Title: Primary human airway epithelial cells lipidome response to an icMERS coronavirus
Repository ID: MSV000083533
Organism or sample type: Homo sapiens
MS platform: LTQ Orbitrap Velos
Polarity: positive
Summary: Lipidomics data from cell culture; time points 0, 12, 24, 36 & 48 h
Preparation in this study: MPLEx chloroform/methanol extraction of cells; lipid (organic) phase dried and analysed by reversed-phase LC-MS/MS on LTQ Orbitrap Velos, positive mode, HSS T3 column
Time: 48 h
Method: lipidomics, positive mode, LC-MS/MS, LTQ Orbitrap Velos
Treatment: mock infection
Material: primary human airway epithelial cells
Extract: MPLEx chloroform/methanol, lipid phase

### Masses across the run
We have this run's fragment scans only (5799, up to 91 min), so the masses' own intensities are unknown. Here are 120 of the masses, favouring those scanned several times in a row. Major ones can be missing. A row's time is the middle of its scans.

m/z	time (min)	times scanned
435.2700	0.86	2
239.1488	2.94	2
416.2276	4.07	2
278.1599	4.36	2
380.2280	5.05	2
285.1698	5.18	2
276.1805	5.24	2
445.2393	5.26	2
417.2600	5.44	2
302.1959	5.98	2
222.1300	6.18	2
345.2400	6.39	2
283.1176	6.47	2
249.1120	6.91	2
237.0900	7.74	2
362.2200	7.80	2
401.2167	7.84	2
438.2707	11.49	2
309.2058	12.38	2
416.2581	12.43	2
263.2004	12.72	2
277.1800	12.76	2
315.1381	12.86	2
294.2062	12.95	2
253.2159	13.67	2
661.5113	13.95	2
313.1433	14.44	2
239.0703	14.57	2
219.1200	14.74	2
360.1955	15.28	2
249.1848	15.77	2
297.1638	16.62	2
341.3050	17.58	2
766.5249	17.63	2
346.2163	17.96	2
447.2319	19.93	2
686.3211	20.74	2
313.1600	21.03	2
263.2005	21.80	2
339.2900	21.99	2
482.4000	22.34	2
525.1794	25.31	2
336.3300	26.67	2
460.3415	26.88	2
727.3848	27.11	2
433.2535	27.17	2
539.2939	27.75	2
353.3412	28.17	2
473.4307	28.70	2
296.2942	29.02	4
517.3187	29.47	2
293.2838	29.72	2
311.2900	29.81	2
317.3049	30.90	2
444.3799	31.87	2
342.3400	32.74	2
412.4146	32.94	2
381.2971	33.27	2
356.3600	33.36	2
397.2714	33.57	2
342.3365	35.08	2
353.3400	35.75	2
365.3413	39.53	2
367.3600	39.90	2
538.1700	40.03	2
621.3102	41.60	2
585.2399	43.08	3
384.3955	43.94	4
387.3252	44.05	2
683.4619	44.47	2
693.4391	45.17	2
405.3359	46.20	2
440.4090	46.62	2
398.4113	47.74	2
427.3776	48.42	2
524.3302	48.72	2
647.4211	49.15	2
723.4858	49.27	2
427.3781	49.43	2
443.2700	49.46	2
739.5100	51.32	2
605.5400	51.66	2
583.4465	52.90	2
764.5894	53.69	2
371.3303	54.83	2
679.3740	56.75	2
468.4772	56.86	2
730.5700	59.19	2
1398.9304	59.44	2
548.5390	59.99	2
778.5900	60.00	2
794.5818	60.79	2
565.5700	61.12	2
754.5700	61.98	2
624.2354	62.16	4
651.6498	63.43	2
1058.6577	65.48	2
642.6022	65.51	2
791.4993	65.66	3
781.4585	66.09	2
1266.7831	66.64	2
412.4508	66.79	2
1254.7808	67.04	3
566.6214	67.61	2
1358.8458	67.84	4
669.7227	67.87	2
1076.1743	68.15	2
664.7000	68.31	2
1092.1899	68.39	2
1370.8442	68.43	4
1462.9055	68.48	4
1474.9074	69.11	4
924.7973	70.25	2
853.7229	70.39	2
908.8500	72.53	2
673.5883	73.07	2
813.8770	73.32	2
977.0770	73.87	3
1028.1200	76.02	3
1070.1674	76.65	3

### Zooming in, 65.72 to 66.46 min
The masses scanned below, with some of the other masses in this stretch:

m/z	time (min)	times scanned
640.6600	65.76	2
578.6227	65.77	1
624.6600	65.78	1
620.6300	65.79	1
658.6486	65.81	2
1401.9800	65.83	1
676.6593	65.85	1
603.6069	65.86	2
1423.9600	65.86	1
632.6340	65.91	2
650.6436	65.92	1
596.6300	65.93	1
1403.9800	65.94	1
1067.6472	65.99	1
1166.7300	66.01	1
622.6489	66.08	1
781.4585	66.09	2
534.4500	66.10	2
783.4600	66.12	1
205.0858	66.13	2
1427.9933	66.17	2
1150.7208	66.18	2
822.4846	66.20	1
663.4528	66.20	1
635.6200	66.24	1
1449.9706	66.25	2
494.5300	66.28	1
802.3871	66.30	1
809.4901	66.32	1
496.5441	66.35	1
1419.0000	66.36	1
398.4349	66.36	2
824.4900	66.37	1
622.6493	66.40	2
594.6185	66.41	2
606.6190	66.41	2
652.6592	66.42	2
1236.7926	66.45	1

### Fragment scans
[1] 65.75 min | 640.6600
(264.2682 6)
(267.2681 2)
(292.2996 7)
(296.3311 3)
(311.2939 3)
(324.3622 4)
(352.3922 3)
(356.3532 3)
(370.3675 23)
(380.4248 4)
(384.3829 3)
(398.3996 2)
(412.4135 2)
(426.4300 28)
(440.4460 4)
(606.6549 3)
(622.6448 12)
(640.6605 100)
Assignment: Tentative composition C41H86NO3+. (p = 0.81).
Peak assignments: 264.2682 C18H34N+; 267.2681 C18H35O+; 292.2996 C20H38N+; 296.3311 C20H42N+; 311.2939 C20H39O2+; 324.3622 C22H46N+; 352.3922 C24H50N+; 356.3532 C22H46NO2+; 370.3675 C23H48NO2+; 380.4248 C26H54N+; 384.3829 C24H50NO2+; 398.3996 C25H52NO2+; 412.4135 C26H54NO2+; 426.4300 C27H56NO2+; 440.4460 C28H58NO2+; 640.6605 C41H86NO3+ precursor

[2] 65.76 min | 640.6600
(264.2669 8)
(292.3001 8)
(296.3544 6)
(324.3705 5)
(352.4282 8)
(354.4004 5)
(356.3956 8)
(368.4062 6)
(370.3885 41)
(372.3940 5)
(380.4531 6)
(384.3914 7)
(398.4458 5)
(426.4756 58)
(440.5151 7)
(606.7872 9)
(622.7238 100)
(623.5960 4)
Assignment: Tentative composition C41H86NO3+. This scan alone may not settle the call. Some main peaks are unassigned, so the spectrum may be mixed.

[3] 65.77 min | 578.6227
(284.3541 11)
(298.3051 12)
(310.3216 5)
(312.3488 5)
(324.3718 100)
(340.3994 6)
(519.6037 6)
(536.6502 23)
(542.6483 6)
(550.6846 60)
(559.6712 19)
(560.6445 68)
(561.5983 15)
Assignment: Tentative composition C39H80NO+.

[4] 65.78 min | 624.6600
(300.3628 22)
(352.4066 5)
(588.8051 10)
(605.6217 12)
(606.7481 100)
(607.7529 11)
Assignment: Reads as inorganic or metal-containing ion. (p = 0.65)

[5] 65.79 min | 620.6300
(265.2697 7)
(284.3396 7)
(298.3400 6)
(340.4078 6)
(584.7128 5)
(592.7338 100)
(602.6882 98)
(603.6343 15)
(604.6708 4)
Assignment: Reads as inorganic or metal-containing ion. (p = 0.65)

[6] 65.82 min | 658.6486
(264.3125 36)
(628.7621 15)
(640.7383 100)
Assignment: Ion formula C44H84NO2+; adduct and structure open. This scan alone may not settle the call. Some main peaks are unassigned, so the spectrum may be mixed.

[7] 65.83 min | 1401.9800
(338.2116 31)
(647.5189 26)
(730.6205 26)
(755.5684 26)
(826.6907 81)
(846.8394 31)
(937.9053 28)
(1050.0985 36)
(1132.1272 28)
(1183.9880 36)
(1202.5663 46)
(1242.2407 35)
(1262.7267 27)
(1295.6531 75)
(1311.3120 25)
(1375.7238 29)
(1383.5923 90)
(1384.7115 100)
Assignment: Tentative composition C77H143O17P2+. This ion alone may not settle the call. Some main peaks are unassigned, so the spectrum may be mixed.

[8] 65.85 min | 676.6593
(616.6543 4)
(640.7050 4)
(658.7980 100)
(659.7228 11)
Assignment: Reads as inorganic or metal-containing ion. (p = 0.65)

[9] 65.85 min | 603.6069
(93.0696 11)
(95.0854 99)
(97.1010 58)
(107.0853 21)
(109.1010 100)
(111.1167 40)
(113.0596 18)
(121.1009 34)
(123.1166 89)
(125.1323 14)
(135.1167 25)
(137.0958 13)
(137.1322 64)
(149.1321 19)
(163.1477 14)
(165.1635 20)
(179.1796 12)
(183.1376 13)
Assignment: Formula candidates: C41H79O2+ 0.89. Under C41H79O2+: assigned ions: 183.1376 C11H19O2+, 179.1796 C13H23+, 165.1635 C12H21+, 163.1477 C12H19+, 149.1321 C11H17+, 137.1322 C10H17+, 137.0958 C9H13O+, 135.1167 C10H15+, 125.1323 C9H17+, 123.1166 C9H15+, 121.1009 C9H13+, 113.0596 C6H9O2+, 111.1167 C8H15+, 109.1010 C8H13+, 107.0853 C8H11+, 97.1010 C7H13+, 95.0854 C7H11+, 93.0696 C7H9+. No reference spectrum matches.

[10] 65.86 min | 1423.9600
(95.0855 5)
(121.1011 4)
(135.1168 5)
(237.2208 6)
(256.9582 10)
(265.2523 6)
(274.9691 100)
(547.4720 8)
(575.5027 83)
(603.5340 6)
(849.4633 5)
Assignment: A weak lead: CL 68:4, C77H142O17P2, [M+Na]+. (p = 0.53).
Peak assignments: 95.0855 C7H11+; 121.1011 C9H13+; 135.1168 C10H15+; 237.2208 C16H29O+; 256.9582 C3H8NaO8P2+; 265.2523 C18H33O+; 274.9691 C3H10NaO9P2+

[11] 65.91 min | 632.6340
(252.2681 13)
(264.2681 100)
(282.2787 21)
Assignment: [M+H-H2O]+ of Cer 18:1;O2/24:0, C42H83NO3 (rule-based lipid annotation). Double-bond positions are not determined.
Peak assignments: 252.2681 C17H34N+; 264.2681 C18H34N+; 282.2787 C18H36NO+

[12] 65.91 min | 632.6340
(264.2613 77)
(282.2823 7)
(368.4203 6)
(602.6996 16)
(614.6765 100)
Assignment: Ion formula C42H82NO2+; adduct and structure open. This scan alone may not settle the call. Some main peaks are unassigned, so the spectrum may be mixed.

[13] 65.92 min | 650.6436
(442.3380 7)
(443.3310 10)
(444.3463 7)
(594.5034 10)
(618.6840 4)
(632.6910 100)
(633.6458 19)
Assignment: Ion formula C42H84NO3+; adduct and structure open. This ion alone may not settle the call.

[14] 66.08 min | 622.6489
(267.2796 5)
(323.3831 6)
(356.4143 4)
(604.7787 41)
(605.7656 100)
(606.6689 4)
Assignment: Tentative composition C41H84NO2+.

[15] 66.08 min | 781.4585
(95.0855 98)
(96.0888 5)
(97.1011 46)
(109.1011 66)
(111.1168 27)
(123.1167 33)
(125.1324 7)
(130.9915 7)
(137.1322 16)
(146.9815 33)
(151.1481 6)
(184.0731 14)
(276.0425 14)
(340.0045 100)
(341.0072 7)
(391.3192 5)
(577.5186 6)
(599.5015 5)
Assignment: By mass alone: 151.1481 C11H19+, 137.1322 C10H17+, 125.1324 C9H17+, 123.1167 C9H15+, 111.1168 C8H15+, 109.1011 C8H13+, 97.1011 C7H13+, 95.0855 C7H11+. No formula scored well. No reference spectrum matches.

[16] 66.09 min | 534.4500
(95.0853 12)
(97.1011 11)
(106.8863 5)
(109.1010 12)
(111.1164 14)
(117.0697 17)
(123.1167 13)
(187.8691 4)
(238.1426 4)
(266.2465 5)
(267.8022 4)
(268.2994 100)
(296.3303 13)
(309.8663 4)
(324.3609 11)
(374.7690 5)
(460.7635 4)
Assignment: Tentative composition C33H60NO4+. (p = 0.60).
Peak assignments: 95.0853 C7H11+; 97.1011 C7H13+; 109.1010 C8H13+; 111.1164 C8H15+; 117.0697 C9H9+; 123.1167 C9H15+; 238.1426 C13H20NO3+; 266.2465 C17H32NO+; 268.2994 C18H38N+; 296.3303 C20H42N+; 324.3609 C22H46N+

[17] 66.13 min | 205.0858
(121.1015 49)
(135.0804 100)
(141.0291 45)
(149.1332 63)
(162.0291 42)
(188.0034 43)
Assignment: Tentative composition C12H13O3+.

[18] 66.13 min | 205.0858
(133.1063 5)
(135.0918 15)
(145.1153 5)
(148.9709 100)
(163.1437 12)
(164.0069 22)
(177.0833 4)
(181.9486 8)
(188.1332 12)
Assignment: Tentative composition C12H13O3+. This scan alone may not settle the call. Some main peaks are unassigned, so the spectrum may be mixed.

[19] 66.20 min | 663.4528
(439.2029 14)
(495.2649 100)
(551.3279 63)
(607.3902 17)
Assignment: [M+H]+ of C42H63O4P, probably Tris(2,4-di-tert-butylphenyl)phosphate, CC(C)(C)c1ccc(OP(=O)(Oc2ccc(C(C)(C)C)cc2C(C)(C)C)Oc2ccc(C(C)(C)C)cc2C(C)(C)C)c(C(C)(C)C)c1. (p = 0.80). Likely class: Organic phosphoric acids and derivatives.
Peak assignments: 439.2029 C26H32O4P+; 495.2649 C30H40O4P+ (loss of C12H24); 551.3279 C34H48O4P+ (loss of C8H16); 607.3902 C38H56O4P+ (loss of C4H8)
Ranked candidates for C42H63O4P [M+H]+: Tris(2,4-di-tert-butylphenyl)phosphate, CC(C)(C)c1ccc(OP(=O)(Oc2ccc(C(C)(C)C)cc2C(C)(C)C)Oc2ccc(C(C)(C)C)cc2C(C)(C)C)c(C(C)(C)C)c1, p=0.80; tris(3,5-ditert-butylphenyl) phosphate, CC(C)(C)c1cc(OP(=O)(Oc2cc(C(C)(C)C)cc(C(C)(C)C)c2)Oc2cc(C(C)(C)C)cc(C(C)(C)C)c2)cc(C(C)(C)C)c1, p=0.04; none of these, p=0.16

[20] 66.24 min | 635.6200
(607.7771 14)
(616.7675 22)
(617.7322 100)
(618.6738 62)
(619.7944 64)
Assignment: Reads as inorganic or metal-containing ion. (p = 0.65)

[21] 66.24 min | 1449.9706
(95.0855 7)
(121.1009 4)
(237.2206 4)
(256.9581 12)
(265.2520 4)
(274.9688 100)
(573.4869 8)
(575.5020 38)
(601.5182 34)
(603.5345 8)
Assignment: Tentative composition C79H144NaO17P2+. (p = 0.64).
Peak assignments: 95.0855 C7H11+; 121.1009 C9H13+; 237.2206 C16H29O+; 256.9581 C3H8NaO8P2+; 265.2520 C18H33O+; 274.9688 C3H10NaO9P2+

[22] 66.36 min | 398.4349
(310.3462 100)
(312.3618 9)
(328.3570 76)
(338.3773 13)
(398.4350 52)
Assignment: Ion formula C26H56NO+; adduct and structure open. This scan alone may not settle the call. (p = 0.95).
Peak assignments: 310.3462 C21H44N+ (loss of C5H12O); 312.3618 C21H46N+ (loss of C5H10O); 328.3570 C21H46NO+ (loss of C5H10); 338.3773 C23H48N+ (loss of C3H8O); 398.4350 C26H56NO+ precursor

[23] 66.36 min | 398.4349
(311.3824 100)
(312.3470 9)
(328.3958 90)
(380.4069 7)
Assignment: Ion formula C26H56NO+; adduct and structure open. This scan alone may not settle the call. Some main peaks are unassigned, so the spectrum may be mixed.

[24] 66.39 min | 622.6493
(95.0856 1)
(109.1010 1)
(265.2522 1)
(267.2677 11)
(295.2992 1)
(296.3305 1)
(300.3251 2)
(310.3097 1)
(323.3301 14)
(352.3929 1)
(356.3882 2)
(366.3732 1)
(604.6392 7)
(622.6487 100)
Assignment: Tentative composition C41H84NO2+. (p = 0.86).
Peak assignments: 95.0856 C7H11+; 109.1010 C8H13+; 265.2522 C18H33O+; 267.2677 C18H35O+; 295.2992 C20H39O+; 296.3305 C20H42N+; 300.3251 C19H42NO+; 310.3097 C20H40NO+; 323.3301 C22H43O+; 352.3929 C24H50N+; 356.3882 C23H50NO+; 366.3732 C24H48NO+; 604.6392 C41H82NO+ (loss of H2O); 622.6487 C41H84NO2+ precursor

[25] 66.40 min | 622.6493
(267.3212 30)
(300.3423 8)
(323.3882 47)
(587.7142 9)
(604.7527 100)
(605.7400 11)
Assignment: Tentative composition C41H84NO2+. This scan alone may not settle the call.

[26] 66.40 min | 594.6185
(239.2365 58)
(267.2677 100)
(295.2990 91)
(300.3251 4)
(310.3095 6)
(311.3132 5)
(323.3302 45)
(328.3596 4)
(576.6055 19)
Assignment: C39H80NO2+ fits the precursor's mass; [M+H]+ of C39H79NO2. Structure not assigned.
Peak assignments: 239.2365 C16H31O+; 267.2677 C18H35O+; 295.2990 C20H39O+; 300.3251 C19H42NO+; 310.3095 C20H40NO+; 323.3302 C22H43O+; 576.6055 C39H78NO+ (loss of H2O)

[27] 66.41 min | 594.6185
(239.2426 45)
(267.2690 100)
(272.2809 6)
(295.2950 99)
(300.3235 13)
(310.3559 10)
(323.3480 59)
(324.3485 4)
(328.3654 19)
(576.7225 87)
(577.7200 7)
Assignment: Tentative composition C39H80NO2+. Some main peaks are unassigned, so the spectrum may be mixed.

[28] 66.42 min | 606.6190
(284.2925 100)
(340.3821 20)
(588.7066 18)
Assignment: Tentative composition C40H80NO2+. This scan alone may not settle the call.

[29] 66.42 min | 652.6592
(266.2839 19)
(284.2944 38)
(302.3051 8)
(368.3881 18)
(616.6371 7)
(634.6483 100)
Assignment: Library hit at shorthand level: Cer 42:0;O2 | C42H85NO3 | [M+H]+. (ceramide).
Peak assignments: 266.2839 C18H36N+; 284.2944 C18H38NO+; 302.3051 C18H40NO2+; 368.3881 C24H50NO+; 616.6371 C42H82NO+ (loss of 2 H2O); 634.6483 C42H84NO2+ (loss of H2O)

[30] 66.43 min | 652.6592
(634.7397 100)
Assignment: Ion formula C42H86NO3+; adduct and structure open. This scan alone may not settle the call. Some main peaks are unassigned, so the spectrum may be mixed.

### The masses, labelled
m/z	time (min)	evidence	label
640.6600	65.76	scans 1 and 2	tentatively C41H86NO3+
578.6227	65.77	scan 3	tentatively C39H80NO+
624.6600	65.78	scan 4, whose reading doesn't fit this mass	unlabelled
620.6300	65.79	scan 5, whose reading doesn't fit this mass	unlabelled
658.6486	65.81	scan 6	probably C44H84NO2+ (the spectrum may be mixed)
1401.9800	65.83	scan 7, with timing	probably [M+H]+ of the molecule that gives 1423.9600 (tentatively CL 68:4)
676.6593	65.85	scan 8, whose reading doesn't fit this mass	unlabelled
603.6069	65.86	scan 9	unlabelled
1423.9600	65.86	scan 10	tentatively CL 68:4, C77H142O17P2 [M+Na]+
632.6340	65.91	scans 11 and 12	Cer 18:1;O2/24:0, C42H83NO3 [M+H-H2O]+
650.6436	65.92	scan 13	probably C42H84NO3+
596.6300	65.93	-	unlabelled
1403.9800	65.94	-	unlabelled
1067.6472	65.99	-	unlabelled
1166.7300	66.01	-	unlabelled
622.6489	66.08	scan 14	tentatively C41H84NO2+
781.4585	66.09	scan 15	unlabelled
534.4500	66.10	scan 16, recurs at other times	tentatively C33H60NO4+ (perhaps background, or a peak's tail)
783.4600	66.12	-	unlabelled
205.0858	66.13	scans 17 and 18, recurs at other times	tentatively C12H13O3+ (perhaps background, or a peak's tail)
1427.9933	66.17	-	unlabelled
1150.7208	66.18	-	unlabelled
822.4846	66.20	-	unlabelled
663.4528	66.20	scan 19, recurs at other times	likely Tris(2,4-di-tert-butylphenyl)phosphate, C42H63O4P [M+H]+, usually a lab contaminant (perhaps background, or a peak's tail)
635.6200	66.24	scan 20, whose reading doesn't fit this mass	unlabelled
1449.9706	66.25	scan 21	tentatively C79H144NaO17P2+
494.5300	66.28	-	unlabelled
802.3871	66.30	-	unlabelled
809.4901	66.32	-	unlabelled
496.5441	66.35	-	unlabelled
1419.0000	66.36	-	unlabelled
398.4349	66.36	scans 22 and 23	probably C26H56NO+
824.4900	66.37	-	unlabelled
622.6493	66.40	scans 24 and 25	tentatively C41H84NO2+
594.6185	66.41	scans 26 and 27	probably C39H79NO2 [M+H]+
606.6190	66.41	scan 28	tentatively C40H80NO2+
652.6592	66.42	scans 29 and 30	putatively Cer 42:0;O2, C42H85NO3 [M+H]+
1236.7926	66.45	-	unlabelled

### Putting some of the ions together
- At 65.86 min, 2 masses probably come from one molecule, tentatively CL 68:4 (C77H142O17P2): 1423.9600 [M+Na]+ and 1401.9800 [M+H]+.